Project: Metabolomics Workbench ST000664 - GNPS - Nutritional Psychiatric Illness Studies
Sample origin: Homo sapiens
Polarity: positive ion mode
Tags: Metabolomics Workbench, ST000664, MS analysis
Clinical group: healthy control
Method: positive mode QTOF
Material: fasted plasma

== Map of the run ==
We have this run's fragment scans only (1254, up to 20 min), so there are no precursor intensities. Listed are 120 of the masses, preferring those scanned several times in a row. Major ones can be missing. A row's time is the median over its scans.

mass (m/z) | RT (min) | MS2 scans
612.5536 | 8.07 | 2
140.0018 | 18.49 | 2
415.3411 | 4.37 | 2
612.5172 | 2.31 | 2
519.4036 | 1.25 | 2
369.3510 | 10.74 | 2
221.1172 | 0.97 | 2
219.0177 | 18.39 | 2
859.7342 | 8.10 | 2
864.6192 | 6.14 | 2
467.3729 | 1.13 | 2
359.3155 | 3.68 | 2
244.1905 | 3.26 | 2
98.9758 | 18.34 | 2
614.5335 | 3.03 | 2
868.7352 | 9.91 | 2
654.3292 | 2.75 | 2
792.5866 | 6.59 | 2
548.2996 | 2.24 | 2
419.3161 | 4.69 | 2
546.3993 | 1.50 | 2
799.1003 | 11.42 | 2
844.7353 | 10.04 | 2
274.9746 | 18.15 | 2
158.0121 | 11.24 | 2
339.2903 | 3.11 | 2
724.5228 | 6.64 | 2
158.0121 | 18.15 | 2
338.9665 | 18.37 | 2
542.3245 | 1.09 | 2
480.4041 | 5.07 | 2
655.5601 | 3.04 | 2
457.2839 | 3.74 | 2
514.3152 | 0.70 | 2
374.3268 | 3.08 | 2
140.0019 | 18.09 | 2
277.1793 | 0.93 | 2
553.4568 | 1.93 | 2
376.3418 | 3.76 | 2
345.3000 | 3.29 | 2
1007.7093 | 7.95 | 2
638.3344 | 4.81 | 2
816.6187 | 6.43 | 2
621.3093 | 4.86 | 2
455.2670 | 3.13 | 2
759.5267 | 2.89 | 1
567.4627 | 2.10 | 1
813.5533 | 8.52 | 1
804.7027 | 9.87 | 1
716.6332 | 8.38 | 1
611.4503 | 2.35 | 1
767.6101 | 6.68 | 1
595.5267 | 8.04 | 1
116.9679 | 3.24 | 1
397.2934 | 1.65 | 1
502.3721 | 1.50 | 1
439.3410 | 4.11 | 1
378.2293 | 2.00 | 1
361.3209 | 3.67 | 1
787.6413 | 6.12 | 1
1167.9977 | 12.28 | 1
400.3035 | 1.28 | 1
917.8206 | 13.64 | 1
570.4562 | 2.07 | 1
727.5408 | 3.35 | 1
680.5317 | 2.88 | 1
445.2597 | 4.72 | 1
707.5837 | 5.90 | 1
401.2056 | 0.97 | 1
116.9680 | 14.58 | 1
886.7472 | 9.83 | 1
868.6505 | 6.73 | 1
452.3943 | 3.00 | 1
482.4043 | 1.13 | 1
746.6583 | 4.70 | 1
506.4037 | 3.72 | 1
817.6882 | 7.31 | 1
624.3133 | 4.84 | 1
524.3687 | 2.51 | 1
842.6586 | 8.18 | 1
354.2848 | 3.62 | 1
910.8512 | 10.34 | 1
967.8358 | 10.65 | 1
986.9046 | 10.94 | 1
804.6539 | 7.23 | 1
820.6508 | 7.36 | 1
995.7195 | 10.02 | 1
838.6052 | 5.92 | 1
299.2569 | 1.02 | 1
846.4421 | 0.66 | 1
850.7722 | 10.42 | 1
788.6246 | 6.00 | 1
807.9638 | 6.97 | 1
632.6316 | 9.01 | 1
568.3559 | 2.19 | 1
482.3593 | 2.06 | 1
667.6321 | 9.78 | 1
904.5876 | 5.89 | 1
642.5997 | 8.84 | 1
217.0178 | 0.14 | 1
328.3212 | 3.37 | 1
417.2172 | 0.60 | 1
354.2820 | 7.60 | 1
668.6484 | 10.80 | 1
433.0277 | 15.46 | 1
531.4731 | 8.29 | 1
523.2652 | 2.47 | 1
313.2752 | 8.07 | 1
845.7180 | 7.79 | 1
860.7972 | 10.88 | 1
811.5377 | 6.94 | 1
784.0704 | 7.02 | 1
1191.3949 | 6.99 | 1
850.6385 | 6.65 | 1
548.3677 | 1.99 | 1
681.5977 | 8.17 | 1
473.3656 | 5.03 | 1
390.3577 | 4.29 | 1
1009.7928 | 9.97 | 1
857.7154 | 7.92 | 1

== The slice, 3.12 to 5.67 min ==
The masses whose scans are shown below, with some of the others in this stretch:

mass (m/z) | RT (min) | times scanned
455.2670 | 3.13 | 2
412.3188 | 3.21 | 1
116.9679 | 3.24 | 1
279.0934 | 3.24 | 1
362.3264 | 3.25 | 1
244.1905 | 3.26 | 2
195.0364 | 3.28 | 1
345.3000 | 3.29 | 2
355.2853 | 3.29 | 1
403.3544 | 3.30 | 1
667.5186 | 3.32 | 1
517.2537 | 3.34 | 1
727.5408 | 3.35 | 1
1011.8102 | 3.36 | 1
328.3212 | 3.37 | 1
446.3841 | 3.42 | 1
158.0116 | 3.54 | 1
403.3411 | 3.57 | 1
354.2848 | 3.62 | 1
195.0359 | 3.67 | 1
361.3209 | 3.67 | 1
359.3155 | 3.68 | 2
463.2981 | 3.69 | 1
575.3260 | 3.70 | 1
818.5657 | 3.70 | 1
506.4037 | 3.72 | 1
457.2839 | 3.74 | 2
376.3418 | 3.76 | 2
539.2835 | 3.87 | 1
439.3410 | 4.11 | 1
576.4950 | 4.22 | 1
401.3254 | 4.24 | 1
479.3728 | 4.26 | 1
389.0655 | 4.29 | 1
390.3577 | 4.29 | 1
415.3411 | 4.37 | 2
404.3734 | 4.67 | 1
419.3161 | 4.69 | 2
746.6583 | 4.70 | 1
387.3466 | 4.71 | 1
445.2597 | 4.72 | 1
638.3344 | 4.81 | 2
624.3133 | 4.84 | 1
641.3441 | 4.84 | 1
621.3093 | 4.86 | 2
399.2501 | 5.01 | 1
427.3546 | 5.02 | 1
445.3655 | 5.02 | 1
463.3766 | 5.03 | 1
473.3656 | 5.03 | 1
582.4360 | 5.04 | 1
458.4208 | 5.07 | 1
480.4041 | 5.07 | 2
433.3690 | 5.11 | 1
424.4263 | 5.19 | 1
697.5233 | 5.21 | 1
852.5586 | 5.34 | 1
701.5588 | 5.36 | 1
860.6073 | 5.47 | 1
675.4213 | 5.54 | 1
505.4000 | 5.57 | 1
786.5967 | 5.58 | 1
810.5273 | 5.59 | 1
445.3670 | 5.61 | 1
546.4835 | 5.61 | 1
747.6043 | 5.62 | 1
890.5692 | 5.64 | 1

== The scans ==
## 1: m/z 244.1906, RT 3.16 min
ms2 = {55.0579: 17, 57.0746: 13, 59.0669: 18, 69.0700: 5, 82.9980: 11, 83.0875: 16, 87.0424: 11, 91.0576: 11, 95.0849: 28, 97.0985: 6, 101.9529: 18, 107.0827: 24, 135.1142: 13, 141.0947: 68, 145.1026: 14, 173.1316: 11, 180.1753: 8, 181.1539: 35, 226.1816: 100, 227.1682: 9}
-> C13H26NO3+; most likely C13H25NO3 as [M+H]+. No structure assigned.

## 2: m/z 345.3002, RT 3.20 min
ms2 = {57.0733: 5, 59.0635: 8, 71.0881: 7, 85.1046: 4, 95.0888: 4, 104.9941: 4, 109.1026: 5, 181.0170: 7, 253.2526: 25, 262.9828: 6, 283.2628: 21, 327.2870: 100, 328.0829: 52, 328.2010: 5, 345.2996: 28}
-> Best ion formula, uncertain: C20H41O4+. This scan alone may not settle the call.

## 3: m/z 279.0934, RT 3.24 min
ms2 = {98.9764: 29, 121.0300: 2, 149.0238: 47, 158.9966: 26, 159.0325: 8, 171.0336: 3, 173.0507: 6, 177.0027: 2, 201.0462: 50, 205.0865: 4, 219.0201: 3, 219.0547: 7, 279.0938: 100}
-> [M+H]+ of C18H15OP: Triphenylphosphine oxide, O=P(c1ccccc1)(c1ccccc1)c1ccccc1, or an isomer much like it.

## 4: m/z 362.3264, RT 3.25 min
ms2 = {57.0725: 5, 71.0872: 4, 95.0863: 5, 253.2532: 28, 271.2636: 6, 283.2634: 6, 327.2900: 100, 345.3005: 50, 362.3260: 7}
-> Likely the lipid MG 17:0 (C20H40O4, [M+NH4]+). Estimated probability 0.83.
Peak assignments:
- 362.3260 C20H44NO4+ (precursor)
- 345.3005 C20H41O4+ loss of NH3
- 327.2900 C20H39O3+ loss of H2O + NH3
- 283.2634 C18H35O2+
- 271.2636 C17H35O2+ loss of C3H9NO2
- 253.2532 C17H33O+
- 95.0863 C7H11+

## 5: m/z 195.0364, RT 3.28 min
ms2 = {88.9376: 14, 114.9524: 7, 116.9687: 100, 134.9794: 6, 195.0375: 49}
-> Reads as inorganic or metal-containing ion. Estimated probability 0.80.

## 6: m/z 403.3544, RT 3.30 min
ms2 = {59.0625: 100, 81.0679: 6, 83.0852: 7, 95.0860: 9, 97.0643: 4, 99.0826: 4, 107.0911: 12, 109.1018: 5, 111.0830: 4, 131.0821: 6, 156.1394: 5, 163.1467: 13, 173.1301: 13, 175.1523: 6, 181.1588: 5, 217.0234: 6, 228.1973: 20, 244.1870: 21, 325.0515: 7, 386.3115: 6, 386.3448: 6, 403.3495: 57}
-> Fragments with one fitting formula: 156.1394 C9H18NO+, 95.0860 C7H11+, 83.0852 C6H11+.

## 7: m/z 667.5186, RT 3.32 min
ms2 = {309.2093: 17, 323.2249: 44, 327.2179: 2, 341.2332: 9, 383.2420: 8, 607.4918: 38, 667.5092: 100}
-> Tentative formulas, best first: C38H71N2O7+ 0.08.

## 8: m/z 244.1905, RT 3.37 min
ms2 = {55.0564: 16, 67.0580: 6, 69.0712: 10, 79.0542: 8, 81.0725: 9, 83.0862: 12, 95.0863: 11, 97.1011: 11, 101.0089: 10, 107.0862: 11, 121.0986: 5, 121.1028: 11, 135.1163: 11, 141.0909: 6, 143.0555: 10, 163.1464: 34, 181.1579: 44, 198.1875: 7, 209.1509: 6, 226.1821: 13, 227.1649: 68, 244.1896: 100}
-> Composition C13H26NO3+; not identified further. Estimated probability 1.00.
Ranked candidates for C13H25NO3 [M+H]+:
- 13-amino-13-oxotridecanoic acid, NC(=O)CCCCCCCCCCCC(=O)O (in silico): 11%
- other: 89%
Peak assignments:
- 244.1896 C13H26NO3+ (precursor)
- 227.1649 C13H23O3+ loss of NH3
- 226.1821 C13H24NO2+ loss of H2O
- 181.1579 C12H21O+ loss of CH5NO2
- 141.0909 C8H13O2+ loss of C5H13NO
- 135.1163 C10H15+
- 107.0862 C8H11+
- 97.1011 C7H13+ loss of C6H13NO3
- 95.0863 C7H11+ loss of C6H15NO3
- 83.0862 C6H11+ loss of C7H15NO3
- 79.0542 C6H7+

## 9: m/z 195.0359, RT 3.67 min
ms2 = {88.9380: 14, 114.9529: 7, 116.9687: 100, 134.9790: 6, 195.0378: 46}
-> Reads as inorganic or metal-containing ion. Estimated probability 0.80.

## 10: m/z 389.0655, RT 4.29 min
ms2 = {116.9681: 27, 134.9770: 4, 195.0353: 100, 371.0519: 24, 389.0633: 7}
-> Possibly a dimer of the ion at 195.0353. Tentative formulas, best first: C13H18N4O6PS+ 0.15.

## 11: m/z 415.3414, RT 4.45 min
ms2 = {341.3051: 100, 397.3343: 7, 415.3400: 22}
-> C24H47O5+; most likely C24H46O5 as [M+H]+. No structure assigned. Estimated probability 0.97.
Peak assignments:
- 415.3400 C24H47O5+ (precursor)
- 397.3343 C24H45O4+ loss of H2O
- 341.3051 C21H41O3+ loss of C3H6O2

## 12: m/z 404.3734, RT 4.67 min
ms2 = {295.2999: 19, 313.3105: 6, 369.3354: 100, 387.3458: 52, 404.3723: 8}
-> A weak lead: MG 20:0, C23H46O4, [M+NH4]+. Estimated probability 0.52.
Peak assignments:
- 404.3723 C23H50NO4+ (precursor)
- 387.3458 C23H47O4+ loss of NH3
- 369.3354 C23H45O3+ loss of H2O + NH3
- 313.3105 C20H41O2+ loss of C3H9NO2
- 295.2999 C20H39O+

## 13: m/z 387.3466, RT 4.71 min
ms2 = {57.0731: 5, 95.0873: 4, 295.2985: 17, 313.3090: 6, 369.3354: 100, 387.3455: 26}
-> Comes out with scan 12, and together they fit one molecule, C23H46O4, as [M+NH4]+ there and [M+H]+ here. So this ion is probably C23H47O4+.
Peak assignments:
- 387.3455 C23H47O4+ (precursor)
- 369.3354 C23H45O3+ loss of H2O
- 313.3090 C20H41O2+ loss of C3H6O2
- 295.2985 C20H39O+ loss of C3H8O3

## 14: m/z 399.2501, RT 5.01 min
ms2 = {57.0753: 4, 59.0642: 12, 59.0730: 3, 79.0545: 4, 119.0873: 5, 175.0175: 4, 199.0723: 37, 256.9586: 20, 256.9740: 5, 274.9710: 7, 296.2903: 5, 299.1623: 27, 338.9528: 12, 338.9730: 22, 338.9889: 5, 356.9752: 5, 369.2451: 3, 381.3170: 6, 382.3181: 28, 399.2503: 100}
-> [M+H]+ of C18H39O7P; probably Tri(butoxyethyl)phosphate, CCCCOCCOP(=O)(OCCOCCCC)OCCOCCCC or a near isomer.

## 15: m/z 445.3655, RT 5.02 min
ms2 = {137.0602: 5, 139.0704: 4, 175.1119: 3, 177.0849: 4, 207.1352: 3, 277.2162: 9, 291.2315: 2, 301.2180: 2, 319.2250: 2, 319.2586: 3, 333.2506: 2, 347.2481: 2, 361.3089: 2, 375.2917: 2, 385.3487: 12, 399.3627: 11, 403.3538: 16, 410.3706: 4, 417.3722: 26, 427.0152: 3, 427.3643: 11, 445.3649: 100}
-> Composition C29H49O3+; not identified further. Estimated probability 0.97.
Ranked candidates for C29H48O3 [M+H]+:
- CC(=O)Oc1cc(C)c2c(c1)CCC(C)(CCCC(C)CCCC(C)CCCC(C)C)O2: 17%
- CC(=CCC1=C(C)C(=O)C2(C)OC2(C)C1=O)CCCC(C)CCCC(C)CCCC(C)C: 5%
- Cc1c(C)c2c(c(C)c1O)CC(=O)C(C)(CCCC(C)CCCC(C)CCCC(C)C)O2: 3%
- other: 75%
Peak assignments:
- 445.3649 C29H49O3+ (precursor)
- 417.3722 C28H49O2+ loss of CO
- 399.3627 C28H47O+ loss of CH2O2
- 385.3487 C27H45O+ loss of C2H4O2
- 375.2917 C24H39O3+ loss of C5H10
- 361.3089 C24H41O2+ loss of C5H8O
- 319.2250 C20H31O3+ loss of C9H18
- 301.2180 C20H29O2+ loss of C9H20O
- 291.2315 C19H31O2+ loss of C10H18O
- 277.2162 C18H29O2+ loss of C11H20O
- 175.1119 C12H15O+
- 137.0602 C8H9O2+

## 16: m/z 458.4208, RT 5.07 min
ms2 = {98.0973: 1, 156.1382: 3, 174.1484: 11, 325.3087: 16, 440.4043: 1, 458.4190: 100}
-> C27H56NO4+; most likely C27H55NO4 as [M+H]+. No structure assigned. Estimated probability 0.94. Likely class: Fatty Acyls.
Ranked candidates for C27H55NO4 [M+H]+:
- CCCCCCCCCCCCCCCCCC(=O)OC(C)CN(CC(C)O)CC(C)O (in silico): 10%
- other: 90%
Peak assignments:
- 458.4190 C27H56NO4+ (precursor)
- 325.3087 C21H41O2+ loss of C6H15NO2
- 174.1484 C9H20NO2+
- 156.1382 C9H18NO+
- 98.0973 C6H12N+

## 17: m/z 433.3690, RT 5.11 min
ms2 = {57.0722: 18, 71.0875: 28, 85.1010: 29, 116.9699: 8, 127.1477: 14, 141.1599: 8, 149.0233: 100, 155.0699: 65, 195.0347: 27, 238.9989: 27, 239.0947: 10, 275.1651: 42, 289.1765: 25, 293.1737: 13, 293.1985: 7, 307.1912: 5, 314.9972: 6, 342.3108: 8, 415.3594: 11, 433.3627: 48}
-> Best ion formula, uncertain: C28H49O3+.

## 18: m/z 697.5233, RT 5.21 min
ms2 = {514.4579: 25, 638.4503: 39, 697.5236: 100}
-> [M+Na]+ of SM 32:1;O2, C37H75N2O6P. Estimated probability 0.97.
Peak assignments:
- 697.5236 C37H75N2NaO6P+ (precursor)
- 638.4503 C34H66NNaO6P+ loss of C3H9N

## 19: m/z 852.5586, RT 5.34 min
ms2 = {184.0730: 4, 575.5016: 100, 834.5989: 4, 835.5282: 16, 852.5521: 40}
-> Fragments are those of a phosphatidylinositol. Mass fits PI 34:2, C43H79O13P, as [M+NH4]+. Only the total of carbons and double bonds is known.
Peak assignments:
- 852.5521 C43H83NO13P+ (precursor)
- 575.5016 C37H67O4+

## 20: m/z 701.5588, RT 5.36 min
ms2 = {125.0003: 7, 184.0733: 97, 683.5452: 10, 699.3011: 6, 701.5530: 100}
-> SM 34:2;O2, C39H77N2O6P, [M+H]+; sphingomyelin by its class-specific fragments.
Peak assignments:
- 701.5530 C39H78N2O6P+ (precursor)
- 683.5452 C39H76N2O5P+ loss of H2O
- 184.0733 C5H15NO4P+
- 125.0003 C2H6O4P+

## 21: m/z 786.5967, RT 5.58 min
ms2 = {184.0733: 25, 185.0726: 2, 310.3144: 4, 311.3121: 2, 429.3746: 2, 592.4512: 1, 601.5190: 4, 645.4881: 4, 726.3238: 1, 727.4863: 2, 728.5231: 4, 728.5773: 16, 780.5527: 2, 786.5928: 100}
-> Fragments are those of a phosphatidylcholine. Mass fits PC 36:2, C44H84NO8P, as [M+H]+.
Peak assignments:
- 728.5231 C40H75NO8P+ loss of C4H10
- 645.4881 C36H70O7P+ loss of C8H15NO
- 601.5190 C39H69O4+
- 429.3746 C29H49O2+
- 184.0733 C5H15NO4P+

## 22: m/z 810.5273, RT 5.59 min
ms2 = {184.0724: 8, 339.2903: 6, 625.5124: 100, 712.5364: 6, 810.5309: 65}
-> Composition C44H77NO10P+; not identified further. Estimated probability 0.97. Likely class: Glycerophospholipids.
Peak assignments:
- 810.5309 C44H77NO10P+ (precursor)
- 339.2903 C21H39O3+
- 184.0724 C5H15NO4P+

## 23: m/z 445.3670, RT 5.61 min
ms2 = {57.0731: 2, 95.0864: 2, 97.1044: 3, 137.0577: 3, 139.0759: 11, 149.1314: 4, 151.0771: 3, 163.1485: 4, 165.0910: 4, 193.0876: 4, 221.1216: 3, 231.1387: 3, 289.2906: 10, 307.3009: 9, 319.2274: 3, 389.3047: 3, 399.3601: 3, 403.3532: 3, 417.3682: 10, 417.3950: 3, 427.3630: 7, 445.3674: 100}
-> Composition C29H49O3+; not identified further. Estimated probability 0.98.
Ranked candidates for C29H48O3 [M+H]+:
- CC(=CCC1=C(C)C(=O)C2(C)OC2(C)C1=O)CCCC(C)CCCC(C)CCCC(C)C: 6%
- Cc1c(C)c2c(c(C=O)c1O)CCC(C)(CCCC(C)CCCC(C)CCCC(C)C)O2: 4%
- other: 90%
Peak assignments:
- 445.3674 C29H49O3+ (precursor)
- 399.3601 C28H47O+ loss of CH2O2
- 389.3047 C25H41O3+ loss of C4H8
- 319.2274 C20H31O3+ loss of C9H18
- 307.3009 C21H39O+ loss of C8H10O2
- 289.2906 C21H37+ loss of C8H12O3
- 231.1387 C15H19O2+
- 193.0876 C11H13O3+
- 165.0910 C10H13O2+
- 163.1485 C12H19+
- 139.0759 C8H11O2+
- 95.0864 C7H11+

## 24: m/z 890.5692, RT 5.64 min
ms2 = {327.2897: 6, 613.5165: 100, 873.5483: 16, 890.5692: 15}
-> C46H85NO13P+; most likely C46H81O13P as [M+NH4]+. No structure assigned. Estimated probability 0.99. Likely class: Glycerophospholipids.
Peak assignments:
- 890.5692 C46H85NO13P+ (precursor)
- 873.5483 C46H82O13P+ loss of NH3
- 327.2897 C20H39O3+

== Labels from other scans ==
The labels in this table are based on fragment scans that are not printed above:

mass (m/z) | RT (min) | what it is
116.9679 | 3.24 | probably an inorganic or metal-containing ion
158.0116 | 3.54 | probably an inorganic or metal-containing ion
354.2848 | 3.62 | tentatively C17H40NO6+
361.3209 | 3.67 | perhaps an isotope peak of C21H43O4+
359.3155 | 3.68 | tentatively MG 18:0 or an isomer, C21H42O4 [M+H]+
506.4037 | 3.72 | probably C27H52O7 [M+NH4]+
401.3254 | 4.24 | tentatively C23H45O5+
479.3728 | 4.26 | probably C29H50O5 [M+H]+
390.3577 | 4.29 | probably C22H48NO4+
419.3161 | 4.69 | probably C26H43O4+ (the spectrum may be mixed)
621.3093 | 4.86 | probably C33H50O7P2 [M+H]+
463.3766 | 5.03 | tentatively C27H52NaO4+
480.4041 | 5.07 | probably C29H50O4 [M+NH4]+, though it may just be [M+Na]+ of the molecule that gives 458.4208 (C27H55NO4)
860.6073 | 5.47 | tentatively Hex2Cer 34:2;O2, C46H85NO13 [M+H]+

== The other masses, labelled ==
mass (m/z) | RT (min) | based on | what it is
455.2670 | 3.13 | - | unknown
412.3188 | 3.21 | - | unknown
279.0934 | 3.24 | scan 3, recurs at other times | likely Triphenylphosphine oxide or an isomer, C18H15OP [M+H]+, usually a lab contaminant (perhaps background, or a peak's tail)
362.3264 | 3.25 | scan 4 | likely MG 17:0, C20H40O4 [M+NH4]+
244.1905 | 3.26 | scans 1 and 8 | probably C13H25NO3 [M+H]+
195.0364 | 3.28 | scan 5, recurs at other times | probably an inorganic or metal-containing ion (perhaps background, or a peak's tail)
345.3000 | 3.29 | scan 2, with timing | probably [M+H]+ of the molecule that gives 362.3264 (likely MG 17:0)
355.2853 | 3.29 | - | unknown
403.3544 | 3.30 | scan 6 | unknown
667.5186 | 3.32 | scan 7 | unknown
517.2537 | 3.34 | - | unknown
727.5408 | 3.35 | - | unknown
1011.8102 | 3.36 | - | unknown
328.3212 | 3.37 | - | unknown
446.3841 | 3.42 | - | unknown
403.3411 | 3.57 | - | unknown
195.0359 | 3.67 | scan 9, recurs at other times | probably an inorganic or metal-containing ion (perhaps background, or a peak's tail)
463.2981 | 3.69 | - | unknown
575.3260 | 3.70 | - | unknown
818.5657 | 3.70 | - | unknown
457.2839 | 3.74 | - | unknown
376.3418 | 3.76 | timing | probably [M+NH4]+ of the molecule that gives 359.3155 (tentatively MG 18:0 or an isomer)
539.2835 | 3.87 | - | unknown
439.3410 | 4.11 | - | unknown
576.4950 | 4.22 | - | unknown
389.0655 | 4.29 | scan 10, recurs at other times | unknown (perhaps background, or a peak's tail)
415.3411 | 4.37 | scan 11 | probably C24H46O5 [M+H]+
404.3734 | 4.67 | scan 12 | tentatively MG 20:0, C23H46O4 [M+NH4]+
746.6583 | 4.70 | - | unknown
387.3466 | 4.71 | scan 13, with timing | probably [M+H]+ of the molecule that gives 404.3734 (tentatively MG 20:0)
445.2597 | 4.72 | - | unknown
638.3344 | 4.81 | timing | probably [M+NH4]+ of the molecule that gives 621.3093 (C33H50O7P2)
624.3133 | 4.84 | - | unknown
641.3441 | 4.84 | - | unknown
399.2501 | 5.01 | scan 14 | likely Tri(butoxyethyl)phosphate or an isomer, C18H39O7P [M+H]+, usually a lab contaminant
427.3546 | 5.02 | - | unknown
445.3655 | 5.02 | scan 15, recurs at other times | C29H49O3+ (perhaps background, or a peak's tail)
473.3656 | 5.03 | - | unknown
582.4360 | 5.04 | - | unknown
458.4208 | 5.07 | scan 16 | probably C27H55NO4 [M+H]+
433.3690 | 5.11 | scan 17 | tentatively C28H49O3+
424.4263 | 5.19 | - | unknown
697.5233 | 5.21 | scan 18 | SM 32:1;O2, C37H75N2O6P [M+Na]+
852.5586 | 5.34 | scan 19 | PI 34:2, C43H79O13P [M+NH4]+
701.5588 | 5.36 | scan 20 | SM 34:2;O2, C39H77N2O6P [M+H]+
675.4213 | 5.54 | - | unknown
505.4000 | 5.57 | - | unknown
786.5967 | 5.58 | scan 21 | PC 36:2, C44H84NO8P [M+H]+
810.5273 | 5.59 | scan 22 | C44H77NO10P+
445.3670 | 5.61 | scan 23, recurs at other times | C29H49O3+ (perhaps background, or a peak's tail)
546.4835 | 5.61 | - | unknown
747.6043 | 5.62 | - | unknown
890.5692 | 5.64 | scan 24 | probably C46H81O13P [M+NH4]+

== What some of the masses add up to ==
- At 3.25 min, 2 masses probably come from one molecule, likely MG 17:0 (C20H40O4): 362.3264 [M+NH4]+ and 345.3000 [M+H]+.
- At 3.68 min, 2 masses probably come from one molecule, tentatively MG 18:0 or an isomer (C21H42O4): 359.3155 [M+H]+ and 376.3418 [M+NH4]+.
- At 4.67 min, 2 masses probably come from one molecule, tentatively MG 20:0 (C23H46O4): 404.3734 [M+NH4]+ and 387.3466 [M+H]+.
- At 4.86 min, 2 masses probably come from one molecule, C33H50O7P2: 621.3093 [M+H]+ and 638.3344 [M+NH4]+.